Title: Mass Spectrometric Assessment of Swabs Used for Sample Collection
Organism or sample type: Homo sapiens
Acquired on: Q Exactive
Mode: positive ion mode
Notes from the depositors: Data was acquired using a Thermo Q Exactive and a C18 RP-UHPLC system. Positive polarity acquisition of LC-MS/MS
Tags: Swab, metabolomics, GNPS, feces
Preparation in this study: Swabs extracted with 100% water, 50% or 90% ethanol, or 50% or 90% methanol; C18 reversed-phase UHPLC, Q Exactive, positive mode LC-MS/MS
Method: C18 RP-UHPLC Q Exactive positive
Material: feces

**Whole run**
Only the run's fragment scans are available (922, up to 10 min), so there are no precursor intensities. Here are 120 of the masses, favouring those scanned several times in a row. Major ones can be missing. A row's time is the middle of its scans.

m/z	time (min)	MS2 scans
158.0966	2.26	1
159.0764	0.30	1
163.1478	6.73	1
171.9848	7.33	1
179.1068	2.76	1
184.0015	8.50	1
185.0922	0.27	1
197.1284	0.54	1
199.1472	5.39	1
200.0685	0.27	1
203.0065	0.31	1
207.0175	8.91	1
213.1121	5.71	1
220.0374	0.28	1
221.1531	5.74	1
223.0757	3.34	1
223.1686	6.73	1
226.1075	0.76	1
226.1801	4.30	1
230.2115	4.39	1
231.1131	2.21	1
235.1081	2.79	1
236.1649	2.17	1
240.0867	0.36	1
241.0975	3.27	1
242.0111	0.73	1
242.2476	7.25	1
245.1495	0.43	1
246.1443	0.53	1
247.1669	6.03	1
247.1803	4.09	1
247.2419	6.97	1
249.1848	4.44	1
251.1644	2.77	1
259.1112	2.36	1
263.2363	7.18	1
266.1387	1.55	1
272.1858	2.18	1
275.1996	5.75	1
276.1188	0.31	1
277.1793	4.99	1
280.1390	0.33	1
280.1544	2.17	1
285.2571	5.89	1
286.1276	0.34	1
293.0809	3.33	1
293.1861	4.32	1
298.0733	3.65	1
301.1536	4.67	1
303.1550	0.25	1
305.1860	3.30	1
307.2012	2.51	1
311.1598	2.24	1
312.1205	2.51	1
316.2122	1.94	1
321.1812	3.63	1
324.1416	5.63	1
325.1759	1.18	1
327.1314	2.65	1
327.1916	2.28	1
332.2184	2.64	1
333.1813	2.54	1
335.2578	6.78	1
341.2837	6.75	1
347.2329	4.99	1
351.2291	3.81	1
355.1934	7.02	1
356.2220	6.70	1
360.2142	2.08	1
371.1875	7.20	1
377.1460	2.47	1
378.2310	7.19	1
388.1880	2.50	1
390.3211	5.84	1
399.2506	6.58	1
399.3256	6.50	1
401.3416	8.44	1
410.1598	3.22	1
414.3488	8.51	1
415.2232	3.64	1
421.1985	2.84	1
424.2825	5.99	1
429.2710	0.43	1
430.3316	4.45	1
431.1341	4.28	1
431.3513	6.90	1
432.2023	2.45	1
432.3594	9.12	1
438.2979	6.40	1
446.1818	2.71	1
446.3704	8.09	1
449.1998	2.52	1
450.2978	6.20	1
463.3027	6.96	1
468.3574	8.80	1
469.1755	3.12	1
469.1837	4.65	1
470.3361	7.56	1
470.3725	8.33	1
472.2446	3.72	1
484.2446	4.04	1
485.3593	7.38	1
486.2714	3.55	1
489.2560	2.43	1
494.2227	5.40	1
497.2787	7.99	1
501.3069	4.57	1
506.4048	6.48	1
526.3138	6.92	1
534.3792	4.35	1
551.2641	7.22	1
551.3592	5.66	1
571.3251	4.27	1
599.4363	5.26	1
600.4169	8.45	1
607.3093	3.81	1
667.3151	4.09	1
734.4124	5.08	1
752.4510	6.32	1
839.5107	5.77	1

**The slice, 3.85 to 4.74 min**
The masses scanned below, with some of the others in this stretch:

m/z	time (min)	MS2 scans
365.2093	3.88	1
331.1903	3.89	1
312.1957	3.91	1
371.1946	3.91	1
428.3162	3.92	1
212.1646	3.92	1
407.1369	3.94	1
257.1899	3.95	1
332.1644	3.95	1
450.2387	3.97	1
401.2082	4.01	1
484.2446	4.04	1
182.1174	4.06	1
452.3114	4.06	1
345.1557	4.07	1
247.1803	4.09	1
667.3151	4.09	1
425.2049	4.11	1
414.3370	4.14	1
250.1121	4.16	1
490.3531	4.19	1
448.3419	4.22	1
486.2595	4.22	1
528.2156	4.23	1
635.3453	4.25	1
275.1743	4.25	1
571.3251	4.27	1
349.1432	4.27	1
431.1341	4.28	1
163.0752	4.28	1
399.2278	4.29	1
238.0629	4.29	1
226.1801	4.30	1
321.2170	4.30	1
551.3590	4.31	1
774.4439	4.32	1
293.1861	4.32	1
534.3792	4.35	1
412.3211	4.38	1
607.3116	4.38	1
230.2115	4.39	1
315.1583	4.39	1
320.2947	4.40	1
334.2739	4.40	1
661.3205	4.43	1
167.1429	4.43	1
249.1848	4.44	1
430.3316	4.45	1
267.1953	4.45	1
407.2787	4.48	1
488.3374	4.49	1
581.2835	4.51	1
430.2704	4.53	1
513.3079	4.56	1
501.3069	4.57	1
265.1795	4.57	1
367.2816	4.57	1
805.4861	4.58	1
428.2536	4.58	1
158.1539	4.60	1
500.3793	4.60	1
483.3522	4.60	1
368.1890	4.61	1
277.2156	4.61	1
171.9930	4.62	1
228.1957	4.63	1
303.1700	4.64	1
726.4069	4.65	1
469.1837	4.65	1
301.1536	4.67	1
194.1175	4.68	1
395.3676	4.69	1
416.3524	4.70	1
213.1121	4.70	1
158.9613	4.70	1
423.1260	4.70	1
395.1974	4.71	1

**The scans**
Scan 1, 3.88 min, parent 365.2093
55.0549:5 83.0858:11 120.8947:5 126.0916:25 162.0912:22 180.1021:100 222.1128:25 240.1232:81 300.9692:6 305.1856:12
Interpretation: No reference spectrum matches. Formula: undetermined. By mass alone: 126.0916 C7H12NO+, 83.0858 C6H11+.

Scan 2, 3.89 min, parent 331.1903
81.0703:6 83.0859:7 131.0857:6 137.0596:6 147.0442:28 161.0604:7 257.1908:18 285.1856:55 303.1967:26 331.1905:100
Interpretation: Ion formula C20H27O4+; adduct and structure open. (p = 1.00).
Peaks:
81.0703 C6H9+
83.0859 C6H11+
131.0857 C10H11+
137.0596 C8H9O2+ (C12H18O2 lost)
147.0442 C9H7O2+ (C11H20O2 lost)
161.0604 C10H9O2+ (C10H18O2 lost)
257.1908 C18H25O+ (C2H2O3 lost)
285.1856 C19H25O2+ (CH2O2 lost)
303.1967 C19H27O3+ (CO lost)
331.1905 precursor

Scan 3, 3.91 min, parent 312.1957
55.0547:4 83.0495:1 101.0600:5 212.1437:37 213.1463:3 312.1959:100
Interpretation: Ion formula C20H26NO2+; adduct and structure open. (p = 0.99).
Peaks:
55.0547 C4H7+
101.0600 C5H9O2+
212.1437 C15H18N+ (C5H8O2 lost)
312.1959 precursor

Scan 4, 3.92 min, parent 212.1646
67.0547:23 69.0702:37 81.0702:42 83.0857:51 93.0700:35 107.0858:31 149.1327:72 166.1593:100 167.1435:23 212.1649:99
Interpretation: Ion formula C12H22NO2+; adduct and structure open. (p = 1.00).
Chance of each structure:
azacyclotridecane-2,13-dione, O=C1CCCCCCCCCCC(=O)N1 as [M+H]+, p=0.16
12-amino-12-oxododecanoic acid, NC(=O)CCCCCCCCCCC(=O)O as [M+H-H2O]+ (in silico), p=0.09
none of these, p=0.75
Peaks:
67.0547 C5H7+ (C7H15NO2 lost)
69.0702 C5H9+ (C7H13NO2 lost)
81.0702 C6H9+ (C6H13NO2 lost)
83.0857 C6H11+ (C6H11NO2 lost)
93.0700 C7H9+ (C5H13NO2 lost)
107.0858 C8H11+ (C4H11NO2 lost)
149.1327 C11H17+ (CH5NO2 lost)
166.1593 C11H20N+ (CH2O2 lost)
167.1435 C11H19O+ (CH3NO lost)
212.1649 precursor

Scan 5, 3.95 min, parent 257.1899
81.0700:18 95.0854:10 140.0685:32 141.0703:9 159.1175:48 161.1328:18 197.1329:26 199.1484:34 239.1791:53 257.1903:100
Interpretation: Ion formula C18H25O+; adduct and structure open. (p = 1.00).
Peaks:
81.0700 C6H9+ (C12H16O lost)
95.0854 C7H11+ (C11H14O lost)
159.1175 C12H15+ (C6H10O lost)
161.1328 C12H17+ (C6H8O lost)
197.1329 C15H17+ (C3H8O lost)
199.1484 C15H19+ (C3H6O lost)
239.1791 C18H23+ (H2O lost)
257.1903 precursor

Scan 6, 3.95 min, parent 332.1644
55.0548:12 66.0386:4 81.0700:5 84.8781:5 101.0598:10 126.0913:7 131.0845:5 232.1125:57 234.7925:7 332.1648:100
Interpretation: Likely formula C22H22NO2 ([M]+, ion C22H22NO2+). (p = 0.83).
Chance of each structure for C22H22NO2 [M]+:
5-(3,5-diphenylpyridin-1-ium-1-yl)pentanoic acid, O=C(O)CCCC[n+]1cc(-c2ccccc2)cc(-c2ccccc2)c1, p=0.48
O=C(O)CCCC[n+]1ccc(C=Cc2cccc3ccccc23)cc1 (in silico), p=0.06
none of these, p=0.46
Peaks:
55.0548 C4H7+
81.0700 C6H9+
101.0598 C5H9O2+
126.0913 C7H12NO+
232.1125 C17H14N+ (C5H8O2 lost)
332.1648 precursor

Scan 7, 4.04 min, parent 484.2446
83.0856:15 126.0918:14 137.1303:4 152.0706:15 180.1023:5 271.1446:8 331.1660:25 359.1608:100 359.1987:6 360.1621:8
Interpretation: Ion formula C26H34N3O6+; adduct and structure open. (p = 0.98).
Peaks:
83.0856 C6H11+
126.0918 C7H12NO+
152.0706 C8H10NO2+
180.1023 C10H14NO2+
271.1446 C16H19N2O2+
331.1660 C18H23N2O4+ (C8H11NO2 lost)
359.1608 C19H23N2O5+ (C7H11NO lost)
359.1987 C20H27N2O4+ (C6H7NO2 lost)

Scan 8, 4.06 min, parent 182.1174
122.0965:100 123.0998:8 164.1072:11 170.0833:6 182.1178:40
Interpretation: Likely formula C10H15NO2 ([M+H]+, ion C10H16NO2+). (p = 0.97).
Peaks:
122.0965 C8H12N+ (C2H4O2 lost)
164.1072 C10H14NO+ (H2O lost)
182.1178 precursor

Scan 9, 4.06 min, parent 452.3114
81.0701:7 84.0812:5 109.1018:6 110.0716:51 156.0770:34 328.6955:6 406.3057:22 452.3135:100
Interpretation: Likely formula C24H41N3O5 ([M+H]+, ion C24H42N3O5+). (p = 0.91). Likely class: Carboxylic acids and derivatives.
Chance of each structure for C24H41N3O5 [M+H]+:
O=C(O)CCCCCCCCCCCCCCCCC(=O)NC(Cc1cnc[nH]1)C(=O)O (in silico), p=0.12
O=C(CCCCCCCC1OC1CCCCCCCCO)NC(Cc1cnc[nH]1)C(=O)O (in silico), p=0.04
none of these, p=0.84
Peaks:
81.0701 C6H9+
84.0812 C5H10N+
109.1018 C8H13+
110.0716 C5H8N3+
156.0770 C6H10N3O2+
406.3057 C23H40N3O3+ (CH2O2 lost)
452.3135 precursor

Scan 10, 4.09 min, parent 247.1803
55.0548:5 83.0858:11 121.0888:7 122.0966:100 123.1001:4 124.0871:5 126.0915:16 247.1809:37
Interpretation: Ion formula C15H23N2O+; adduct and structure open. (p = 0.98).
Peaks:
55.0548 C4H7+ (C11H16N2O lost)
83.0858 C6H11+ (C9H12N2O lost)
122.0966 C8H12N+ (C7H11NO lost)
126.0915 C7H12NO+ (C8H11N lost)
247.1809 precursor

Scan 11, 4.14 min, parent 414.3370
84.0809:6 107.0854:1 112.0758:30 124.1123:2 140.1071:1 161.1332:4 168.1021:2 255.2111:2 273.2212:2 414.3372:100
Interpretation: Likely formula C27H43NO2 ([M+H]+, ion C27H44NO2+). (p = 0.79).
Chance of each structure for C27H43NO2 [M+H]+:
CC1=C2CC3C(CCC4CC(O)CCC43C)C2CCC12OC1CC(C)CNC1C2C, p=0.20
CC1C=CC2(NC1)OC1CC3C4CCC5CC(O)CCC5(C)C4CCC3(C)C1C2C (in silico), p=0.10
CC1CN=C(C(=O)C(C)C2CCC3C4CCC5CC(O)CCC5(C)C4CCC23C)C1, p=0.03
none of these, p=0.67
Peaks:
84.0809 C5H10N+
112.0758 C6H10NO+
124.1123 C8H14N+
161.1332 C12H17+
168.1021 C9H14NO2+
255.2111 C19H27+ (C8H17NO2 lost)
273.2212 C19H29O+ (C8H15NO lost)
414.3372 precursor

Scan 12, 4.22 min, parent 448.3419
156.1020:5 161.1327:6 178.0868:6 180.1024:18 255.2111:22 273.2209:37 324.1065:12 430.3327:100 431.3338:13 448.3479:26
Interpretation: Ion formula C27H46NO4+; adduct and structure open. (p = 0.99).
Peaks:
156.1020 C8H14NO2+
161.1327 C12H17+
178.0868 C10H12NO2+
180.1024 C10H14NO2+
255.2111 C19H27+ (C8H19NO4 lost)
273.2209 C19H29O+ (C8H17NO3 lost)
430.3327 C27H44NO3+ (H2O lost)
448.3479 precursor

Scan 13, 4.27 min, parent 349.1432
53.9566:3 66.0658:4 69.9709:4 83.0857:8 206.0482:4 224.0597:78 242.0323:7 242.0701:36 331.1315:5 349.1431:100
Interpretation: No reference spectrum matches. Ranked ion formulas (unconfirmed): C14H25N2O6S+, score 0.56. If right, neutral C14H24N2O6S, [M+H]+. If C14H25N2O6S+: assigned product ions: 331.1315 C14H23N2O5S+, 242.0701 C7H16NO6S+, 224.0597 C7H14NO5S+, 206.0482 C7H12NO4S+, 83.0857 C6H11+.

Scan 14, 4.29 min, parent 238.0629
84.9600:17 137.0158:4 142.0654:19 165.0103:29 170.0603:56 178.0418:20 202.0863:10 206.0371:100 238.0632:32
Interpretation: Likely formula C12H12ClNO2 ([M+H]+, ion C12H13ClNO2+). (p = 0.96).
Peaks:
137.0158 C8H6Cl+ (C4H7NO2 lost)
142.0654 C10H8N+ (C2H5ClO2 lost)
165.0103 C9H6ClO+ (C3H7NO lost)
170.0603 C11H8NO+
178.0418 C10H9ClN+ (C2H4O2 lost)
202.0863 C12H12NO2+ (HCl lost)
206.0371 C11H9ClNO+ (CH4O lost)
238.0632 precursor

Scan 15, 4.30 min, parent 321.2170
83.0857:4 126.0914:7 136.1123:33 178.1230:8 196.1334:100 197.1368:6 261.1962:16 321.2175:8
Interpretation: Best ion formula, uncertain: C18H29N2O3+. (p = 0.81).
Peaks:
83.0857 C6H11+
126.0914 C7H12NO+ (C11H17NO2 lost)
136.1123 C9H14N+ (C9H15NO3 lost)
178.1230 C11H16NO+ (C7H13NO2 lost)
196.1334 C11H18NO2+ (C7H11NO lost)
261.1962 C16H25N2O+ (C2H4O2 lost)
321.2175 precursor

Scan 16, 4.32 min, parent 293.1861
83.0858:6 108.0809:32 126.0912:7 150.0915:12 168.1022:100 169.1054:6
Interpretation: Ion formula C16H25N2O3+; adduct and structure open. (p = 0.98).
Peaks:
83.0858 C6H11+
108.0809 C7H10N+ (C9H15NO3 lost)
126.0912 C7H12NO+ (C9H13NO2 lost)
150.0915 C9H12NO+ (C7H13NO2 lost)
168.1022 C9H14NO2+ (C7H11NO lost)

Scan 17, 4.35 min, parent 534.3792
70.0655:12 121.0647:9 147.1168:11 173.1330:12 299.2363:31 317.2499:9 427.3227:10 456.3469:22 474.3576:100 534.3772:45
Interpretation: Formula only (level 4): ion C31H52NO6+; adduct uncertain.
Peaks:
70.0655 C4H8N+
121.0647 C8H9O+
147.1168 C11H15+
173.1330 C13H17+
299.2363 C21H31O+
427.3227 C28H43O3+ (C3H9NO3 lost)
456.3469 C29H46NO3+ (C2H6O3 lost)
474.3576 C29H48NO4+ (C2H4O2 lost)
534.3772 precursor

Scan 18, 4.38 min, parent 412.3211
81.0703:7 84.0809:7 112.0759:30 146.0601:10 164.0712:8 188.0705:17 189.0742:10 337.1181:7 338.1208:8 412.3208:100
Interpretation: Ion formula C27H42NO2+; adduct and structure open. (p = 0.97).
Peaks:
81.0703 C6H9+
84.0809 C5H10N+
112.0759 C6H10NO+
146.0601 C9H8NO+
164.0712 C9H10NO2+
188.0705 C11H10NO2+
412.3208 precursor

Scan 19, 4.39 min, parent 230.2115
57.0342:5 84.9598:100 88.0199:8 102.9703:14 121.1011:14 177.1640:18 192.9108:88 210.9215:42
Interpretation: Best ion formula, uncertain: C13H28NO2+. Much of the strong signal is not assigned to this ion.

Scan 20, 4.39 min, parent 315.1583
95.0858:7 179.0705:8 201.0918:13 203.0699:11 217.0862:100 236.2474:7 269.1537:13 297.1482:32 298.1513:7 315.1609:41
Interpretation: Ion formula C19H23O4+; adduct and structure open. (p = 1.00).
Peaks:
95.0858 C7H11+
179.0705 C10H11O3+ (C9H12O lost)
201.0918 C13H13O2+ (C6H10O2 lost)
203.0699 C12H11O3+ (C7H12O lost)
217.0862 C13H13O3+ (C6H10O lost)
269.1537 C18H21O2+ (CH2O2 lost)
297.1482 C19H21O3+ (H2O lost)
315.1609 precursor

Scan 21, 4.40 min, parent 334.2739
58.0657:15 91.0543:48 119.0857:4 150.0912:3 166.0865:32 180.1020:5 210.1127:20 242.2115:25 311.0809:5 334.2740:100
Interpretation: Likely formula C21H36NO2 ([M]+, ion C21H36NO2+). (p = 0.94). Likely class: Benzene and substituted derivatives.
Chance of each structure for C21H36NO2 [M]+:
C[N+](C)(CCCCCCCCCCCC(=O)O)Cc1ccccc1 (in silico), p=0.18
none of these, p=0.82
Peaks:
58.0657 C3H8N+
91.0543 C7H7+
119.0857 C9H11+
150.0912 C9H12NO+ (C12H24O lost)
166.0865 C9H12NO2+ (C12H24 lost)
180.1020 C10H14NO2+ (C11H22 lost)
242.2115 C14H28NO2+ (C7H8 lost)
334.2740 precursor

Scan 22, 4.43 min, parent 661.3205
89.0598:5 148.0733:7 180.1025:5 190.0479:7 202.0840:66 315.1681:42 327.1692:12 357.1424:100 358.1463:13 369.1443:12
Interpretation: Likely formula C34H46N4O8 ([M+Na]+, ion C34H46N4NaO8+). (p = 0.78). Likely class: Tetrapyrroles and derivatives.
Peaks:
148.0733 C7H11NNaO+
180.1025 C10H14NO2+
190.0479 C8H9NNaO3+
202.0840 C10H13NNaO2+
327.1692 C17H24N2NaO3+
369.1443 C20H21N2O5+

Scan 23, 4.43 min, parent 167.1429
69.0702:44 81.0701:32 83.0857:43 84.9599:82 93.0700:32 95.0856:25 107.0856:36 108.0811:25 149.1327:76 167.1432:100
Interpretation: Ion formula C11H19O+; adduct and structure open. (p = 1.00).
Peaks:
69.0702 C5H9+ (C6H10O lost)
81.0701 C6H9+ (C5H10O lost)
83.0857 C6H11+ (C5H8O lost)
93.0700 C7H9+ (C4H10O lost)
95.0856 C7H11+ (C4H8O lost)
107.0856 C8H11+ (C3H8O lost)
149.1327 C11H17+ (H2O lost)
167.1432 precursor

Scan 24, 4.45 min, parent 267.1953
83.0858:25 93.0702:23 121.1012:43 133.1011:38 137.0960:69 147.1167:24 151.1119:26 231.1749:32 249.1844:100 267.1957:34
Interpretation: Level 3: related to FA 18:2;O, with -C2H6 (-30.0470 Da). So [M+H]+ of C16H26O3. Treat the relationship as a lead only.
Peaks:
83.0858 C6H11+ (C10H16O3 lost)
93.0702 C7H9+ (C9H18O3 lost)
121.1012 C9H13+ (C7H14O3 lost)
133.1011 C10H13+ (C6H14O3 lost)
137.0960 C9H13O+ (C7H14O2 lost)
147.1167 C11H15+ (C5H12O3 lost)
151.1119 C10H15O+ (C6H12O2 lost)
231.1749 C16H23O+ (2 H2O lost)
249.1844 C16H25O2+ (H2O lost)
267.1957 precursor

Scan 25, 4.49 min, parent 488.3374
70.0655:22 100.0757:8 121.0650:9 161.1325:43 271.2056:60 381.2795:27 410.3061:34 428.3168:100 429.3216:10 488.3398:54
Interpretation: Ion formula C29H46NO5+; adduct and structure open. (p = 1.00).
Peaks:
70.0655 C4H8N+
100.0757 C5H10NO+
121.0650 C8H9O+
161.1325 C12H17+
271.2056 C19H27O+
381.2795 C26H37O2+ (C3H9NO3 lost)
410.3061 C27H40NO2+ (C2H6O3 lost)
428.3168 C27H42NO3+ (C2H4O2 lost)
488.3398 precursor

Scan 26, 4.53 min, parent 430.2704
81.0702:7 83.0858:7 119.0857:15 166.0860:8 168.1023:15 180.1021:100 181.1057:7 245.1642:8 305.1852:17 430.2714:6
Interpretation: Ion formula C24H36N3O4+; adduct and structure open. (p = 0.96).
Peaks:
81.0702 C6H9+
83.0858 C6H11+
119.0857 C9H11+
166.0860 C9H12NO2+
168.1023 C9H14NO2+
180.1021 C10H14NO2+
245.1642 C15H21N2O+ (C9H15NO3 lost)
305.1852 C17H25N2O3+ (C7H11NO lost)
430.2714 precursor

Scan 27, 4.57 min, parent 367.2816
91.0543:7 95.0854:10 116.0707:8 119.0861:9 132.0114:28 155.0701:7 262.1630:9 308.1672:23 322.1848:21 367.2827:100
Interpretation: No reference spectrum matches. Formula: undetermined. By mass alone: 119.0861 C9H11+, 116.0707 C5H10NO2+, 95.0854 C7H11+, 91.0543 C7H7+.

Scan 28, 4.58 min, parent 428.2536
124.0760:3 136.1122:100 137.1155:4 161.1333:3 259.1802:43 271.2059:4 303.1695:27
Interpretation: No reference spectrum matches. Ranked ion formulas (unconfirmed): C24H34N3O4+, score 0.35; C20H40NNaO5P+, score 0.25. By mass alone: 136.1122 C9H14N+.

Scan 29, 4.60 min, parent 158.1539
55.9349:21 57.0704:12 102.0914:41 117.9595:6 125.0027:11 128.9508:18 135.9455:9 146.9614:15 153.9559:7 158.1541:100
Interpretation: Likely formula C9H19NO ([M+H]+, ion C9H20NO+).

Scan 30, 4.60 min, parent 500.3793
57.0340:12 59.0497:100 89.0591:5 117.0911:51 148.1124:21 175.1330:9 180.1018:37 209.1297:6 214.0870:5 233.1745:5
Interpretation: Ion formula C24H54NO9+; adduct and structure open. (p = 0.99).
Peaks:
57.0340 C3H5O+
59.0497 C3H7O+
89.0591 C4H9O2+
117.0911 C6H13O2+
175.1330 C9H19O3+
180.1018 C10H14NO2+
233.1745 C12H25O4+

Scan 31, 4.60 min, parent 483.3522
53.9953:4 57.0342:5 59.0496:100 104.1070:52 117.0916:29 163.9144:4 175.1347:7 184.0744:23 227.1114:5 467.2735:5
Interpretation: Likely PPG (8), CC(O)COC(C)COC(C)COC(C)COC(C)COC(C)COC(C)COC(C)CO (C24H50O9, [M+H]+). A better scan would help confirm this. (p = 0.78).
Chance of each structure for C24H50O9 [M+H]+:
PPG (8), CC(O)COC(C)COC(C)COC(C)COC(C)COC(C)COC(C)COC(C)CO, p=0.78
none of these, p=0.22
Peaks:
57.0342 C3H5O+
59.0496 C3H7O+
117.0916 C6H13O2+

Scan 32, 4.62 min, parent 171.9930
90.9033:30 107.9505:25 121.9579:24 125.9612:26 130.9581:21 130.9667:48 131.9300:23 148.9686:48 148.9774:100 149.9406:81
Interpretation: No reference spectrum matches. Formula: undetermined.

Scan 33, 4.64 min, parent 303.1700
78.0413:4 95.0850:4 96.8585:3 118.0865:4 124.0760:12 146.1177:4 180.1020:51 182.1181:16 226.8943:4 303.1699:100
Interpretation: Likely formula C17H22N2O3 ([M+H]+, ion C17H23N2O3+). (p = 0.80).
Peaks:
95.0850 C7H11+
118.0865 C5H12NO2+ (C12H11NO lost)
124.0760 C7H10NO+ (C10H13NO2 lost)
146.1177 C7H16NO2+ (C10H7NO lost)
180.1020 C10H14NO2+ (C7H9NO lost)
182.1181 C10H16NO2+ (C7H7NO lost)
303.1699 precursor

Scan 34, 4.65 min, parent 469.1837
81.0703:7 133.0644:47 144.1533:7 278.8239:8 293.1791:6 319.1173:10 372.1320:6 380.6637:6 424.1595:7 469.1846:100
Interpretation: Best ion formula, uncertain: C24H30NaO8+. (p = 0.74).
Peaks:
81.0703 C6H9+
133.0644 C9H9O+
319.1173 C17H19O6+ (C7H11NaO2 lost)
469.1846 precursor

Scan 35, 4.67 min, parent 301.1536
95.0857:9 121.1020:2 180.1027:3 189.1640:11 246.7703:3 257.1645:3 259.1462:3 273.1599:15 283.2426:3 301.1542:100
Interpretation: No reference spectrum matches. Ranked ion formulas (unconfirmed): C17H21N2O3+, score 0.26. Neutral losses: CO to 273.1599, CO2 to 257.1645. By mass alone: 121.1020 C9H13+, 95.0857 C7H11+.

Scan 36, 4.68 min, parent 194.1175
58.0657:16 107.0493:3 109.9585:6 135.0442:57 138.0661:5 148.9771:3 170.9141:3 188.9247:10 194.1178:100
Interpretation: Tentatively (4-carboxyphenyl)methyl-trimethylazanium, C[N+](C)(C)Cc1ccc(C(=O)O)cc1 or a related isomer (C11H16NO2, [M]+). (p = 0.51).
Chance of each structure for C11H16NO2 [M]+:
(4-carboxyphenyl)methyl-trimethylazanium, C[N+](C)(C)Cc1ccc(C(=O)O)cc1, p=0.38
(3-carboxyphenyl)methyl-trimethylazanium, C[N+](C)(C)Cc1cccc(C(=O)O)c1, p=0.03
none of these, p=0.59
Peaks:
58.0657 C3H8N+ (C8H8O2 lost)
107.0493 C7H7O+ (C4H9NO lost)
135.0442 C8H7O2+ (C3H9N lost)
194.1178 precursor

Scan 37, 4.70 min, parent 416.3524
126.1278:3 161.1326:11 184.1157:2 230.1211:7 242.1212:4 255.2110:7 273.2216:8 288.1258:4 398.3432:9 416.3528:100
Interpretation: Formula C27H45NO2, ion [M+H]+. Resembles Tomatidine (CC1CCC2(NC1)OC1CC3C4CCC5CC(O)CCC5(C)C4CCC3(C)C1C2C) but not peak for peak; possibly an isomer.
Peaks:
126.1278 C8H16N+
161.1326 C12H17+
255.2110 C19H27+ (C8H19NO2 lost)
273.2216 C19H29O+ (C8H17NO lost)
398.3432 C27H44NO+ (H2O lost)
416.3528 precursor

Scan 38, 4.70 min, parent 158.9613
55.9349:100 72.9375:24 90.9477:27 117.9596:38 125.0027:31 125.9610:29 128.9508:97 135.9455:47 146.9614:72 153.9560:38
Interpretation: Reads as salt cluster ion. (p = 0.80)

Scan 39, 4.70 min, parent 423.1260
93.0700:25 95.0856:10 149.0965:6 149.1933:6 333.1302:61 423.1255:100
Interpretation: Best ion formula, uncertain: C18H24NaO10+. (p = 0.77).
Peaks:
93.0700 C7H9+
95.0856 C7H11+
149.0965 C10H13O+
333.1302 C16H22NaO6+ (C2H2O4 lost)
423.1255 precursor

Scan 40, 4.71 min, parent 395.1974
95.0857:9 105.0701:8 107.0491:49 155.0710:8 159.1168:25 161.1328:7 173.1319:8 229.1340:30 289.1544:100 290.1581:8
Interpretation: Likely formula C23H26N2O4 ([M+H]+, ion C23H27N2O4+). (p = 0.91).
Peaks:
95.0857 C7H11+
105.0701 C8H9+
107.0491 C7H7O+
155.0710 C8H11O3+
159.1168 C12H15+
161.1328 C12H17+
173.1319 C13H17+
229.1340 C14H17N2O+ (C9H10O3 lost)
289.1544 C16H21N2O3+ (C7H6O lost)

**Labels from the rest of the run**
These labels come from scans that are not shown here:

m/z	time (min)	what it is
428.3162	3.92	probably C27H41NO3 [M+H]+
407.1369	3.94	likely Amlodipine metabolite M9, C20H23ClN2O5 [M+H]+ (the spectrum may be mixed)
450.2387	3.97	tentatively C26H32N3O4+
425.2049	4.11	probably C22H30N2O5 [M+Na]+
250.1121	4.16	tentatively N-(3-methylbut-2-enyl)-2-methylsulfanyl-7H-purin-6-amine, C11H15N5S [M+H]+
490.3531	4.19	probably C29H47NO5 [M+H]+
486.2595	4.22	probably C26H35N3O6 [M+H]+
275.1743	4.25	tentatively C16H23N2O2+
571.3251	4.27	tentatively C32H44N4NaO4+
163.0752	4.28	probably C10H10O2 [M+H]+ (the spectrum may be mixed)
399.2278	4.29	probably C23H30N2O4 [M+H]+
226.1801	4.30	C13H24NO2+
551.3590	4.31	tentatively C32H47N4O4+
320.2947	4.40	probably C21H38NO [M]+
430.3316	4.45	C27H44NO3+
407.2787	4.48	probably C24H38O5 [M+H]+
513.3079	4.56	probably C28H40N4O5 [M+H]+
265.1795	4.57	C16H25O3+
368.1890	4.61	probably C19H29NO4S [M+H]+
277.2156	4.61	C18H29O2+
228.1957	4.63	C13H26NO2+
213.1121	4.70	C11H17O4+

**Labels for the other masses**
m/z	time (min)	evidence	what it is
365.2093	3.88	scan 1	not assigned
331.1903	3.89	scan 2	C20H27O4+
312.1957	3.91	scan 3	C20H26NO2+
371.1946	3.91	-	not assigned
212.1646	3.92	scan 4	C12H22NO2+
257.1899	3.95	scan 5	C18H25O+
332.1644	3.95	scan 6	probably C22H22NO2 [M]+
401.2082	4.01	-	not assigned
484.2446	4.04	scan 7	C26H34N3O6+
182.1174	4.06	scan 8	probably C10H15NO2 [M+H]+
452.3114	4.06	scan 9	probably C24H41N3O5 [M+H]+
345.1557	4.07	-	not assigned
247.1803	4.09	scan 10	C15H23N2O+
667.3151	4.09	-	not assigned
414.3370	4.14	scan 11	probably C27H43NO2 [M+H]+
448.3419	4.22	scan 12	C27H46NO4+
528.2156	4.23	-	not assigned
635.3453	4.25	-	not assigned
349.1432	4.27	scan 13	not assigned
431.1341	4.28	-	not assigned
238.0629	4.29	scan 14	probably C12H12ClNO2 [M+H]+
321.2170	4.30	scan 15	tentatively C18H29N2O3+
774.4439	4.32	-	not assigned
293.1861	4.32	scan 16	C16H25N2O3+
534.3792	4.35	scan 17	C31H52NO6+
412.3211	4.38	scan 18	C27H42NO2+
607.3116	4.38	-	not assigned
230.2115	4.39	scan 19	tentatively C13H28NO2+ (the spectrum may be mixed)
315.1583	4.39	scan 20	C19H23O4+
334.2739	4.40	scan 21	probably C21H36NO2 [M]+
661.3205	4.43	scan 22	probably C34H46N4O8 [M+Na]+
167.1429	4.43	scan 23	C11H19O+
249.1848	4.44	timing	probably [M+H-H2O]+ of the molecule that gives 267.1953 (C16H26O3)
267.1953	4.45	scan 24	probably C16H26O3 [M+H]+
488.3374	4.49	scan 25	C29H46NO5+
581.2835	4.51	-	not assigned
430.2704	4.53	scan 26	C24H36N3O4+
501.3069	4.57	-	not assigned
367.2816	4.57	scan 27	not assigned
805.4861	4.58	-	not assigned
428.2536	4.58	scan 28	not assigned
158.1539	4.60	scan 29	probably C9H19NO [M+H]+
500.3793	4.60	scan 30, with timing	probably [M+NH4]+ of the molecule that gives 483.3522 (likely PPG (8)), usually a lab contaminant
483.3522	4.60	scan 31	likely PPG (8), C24H50O9 [M+H]+, usually a lab contaminant
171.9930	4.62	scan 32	not assigned
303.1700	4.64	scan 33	probably C17H22N2O3 [M+H]+
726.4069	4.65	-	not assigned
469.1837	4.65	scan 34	tentatively C24H30NaO8+
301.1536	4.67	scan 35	not assigned
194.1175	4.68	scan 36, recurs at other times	tentatively (4-carboxyphenyl)methyl-trimethylazanium or an isomer, C11H16NO2 [M]+, usually a lab contaminant (perhaps background, or a peak's tail)
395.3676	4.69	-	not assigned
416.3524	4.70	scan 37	tentatively Tomatidine or an isomer, C27H45NO2 [M+H]+
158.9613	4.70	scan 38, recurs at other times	probably a salt cluster ion (perhaps background, or a peak's tail)
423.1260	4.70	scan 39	tentatively C18H24NaO10+
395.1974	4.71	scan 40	probably C23H26N2O4 [M+H]+

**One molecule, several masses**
- At 4.45 min, 2 masses probably come from one molecule, C16H26O3: 267.1953 [M+H]+ and 249.1848 [M+H-H2O]+.
- At 4.60 min, 2 masses probably come from one molecule, likely PPG (8) (C24H50O9), usually a lab contaminant: 483.3522 [M+H]+ and 500.3793 [M+NH4]+.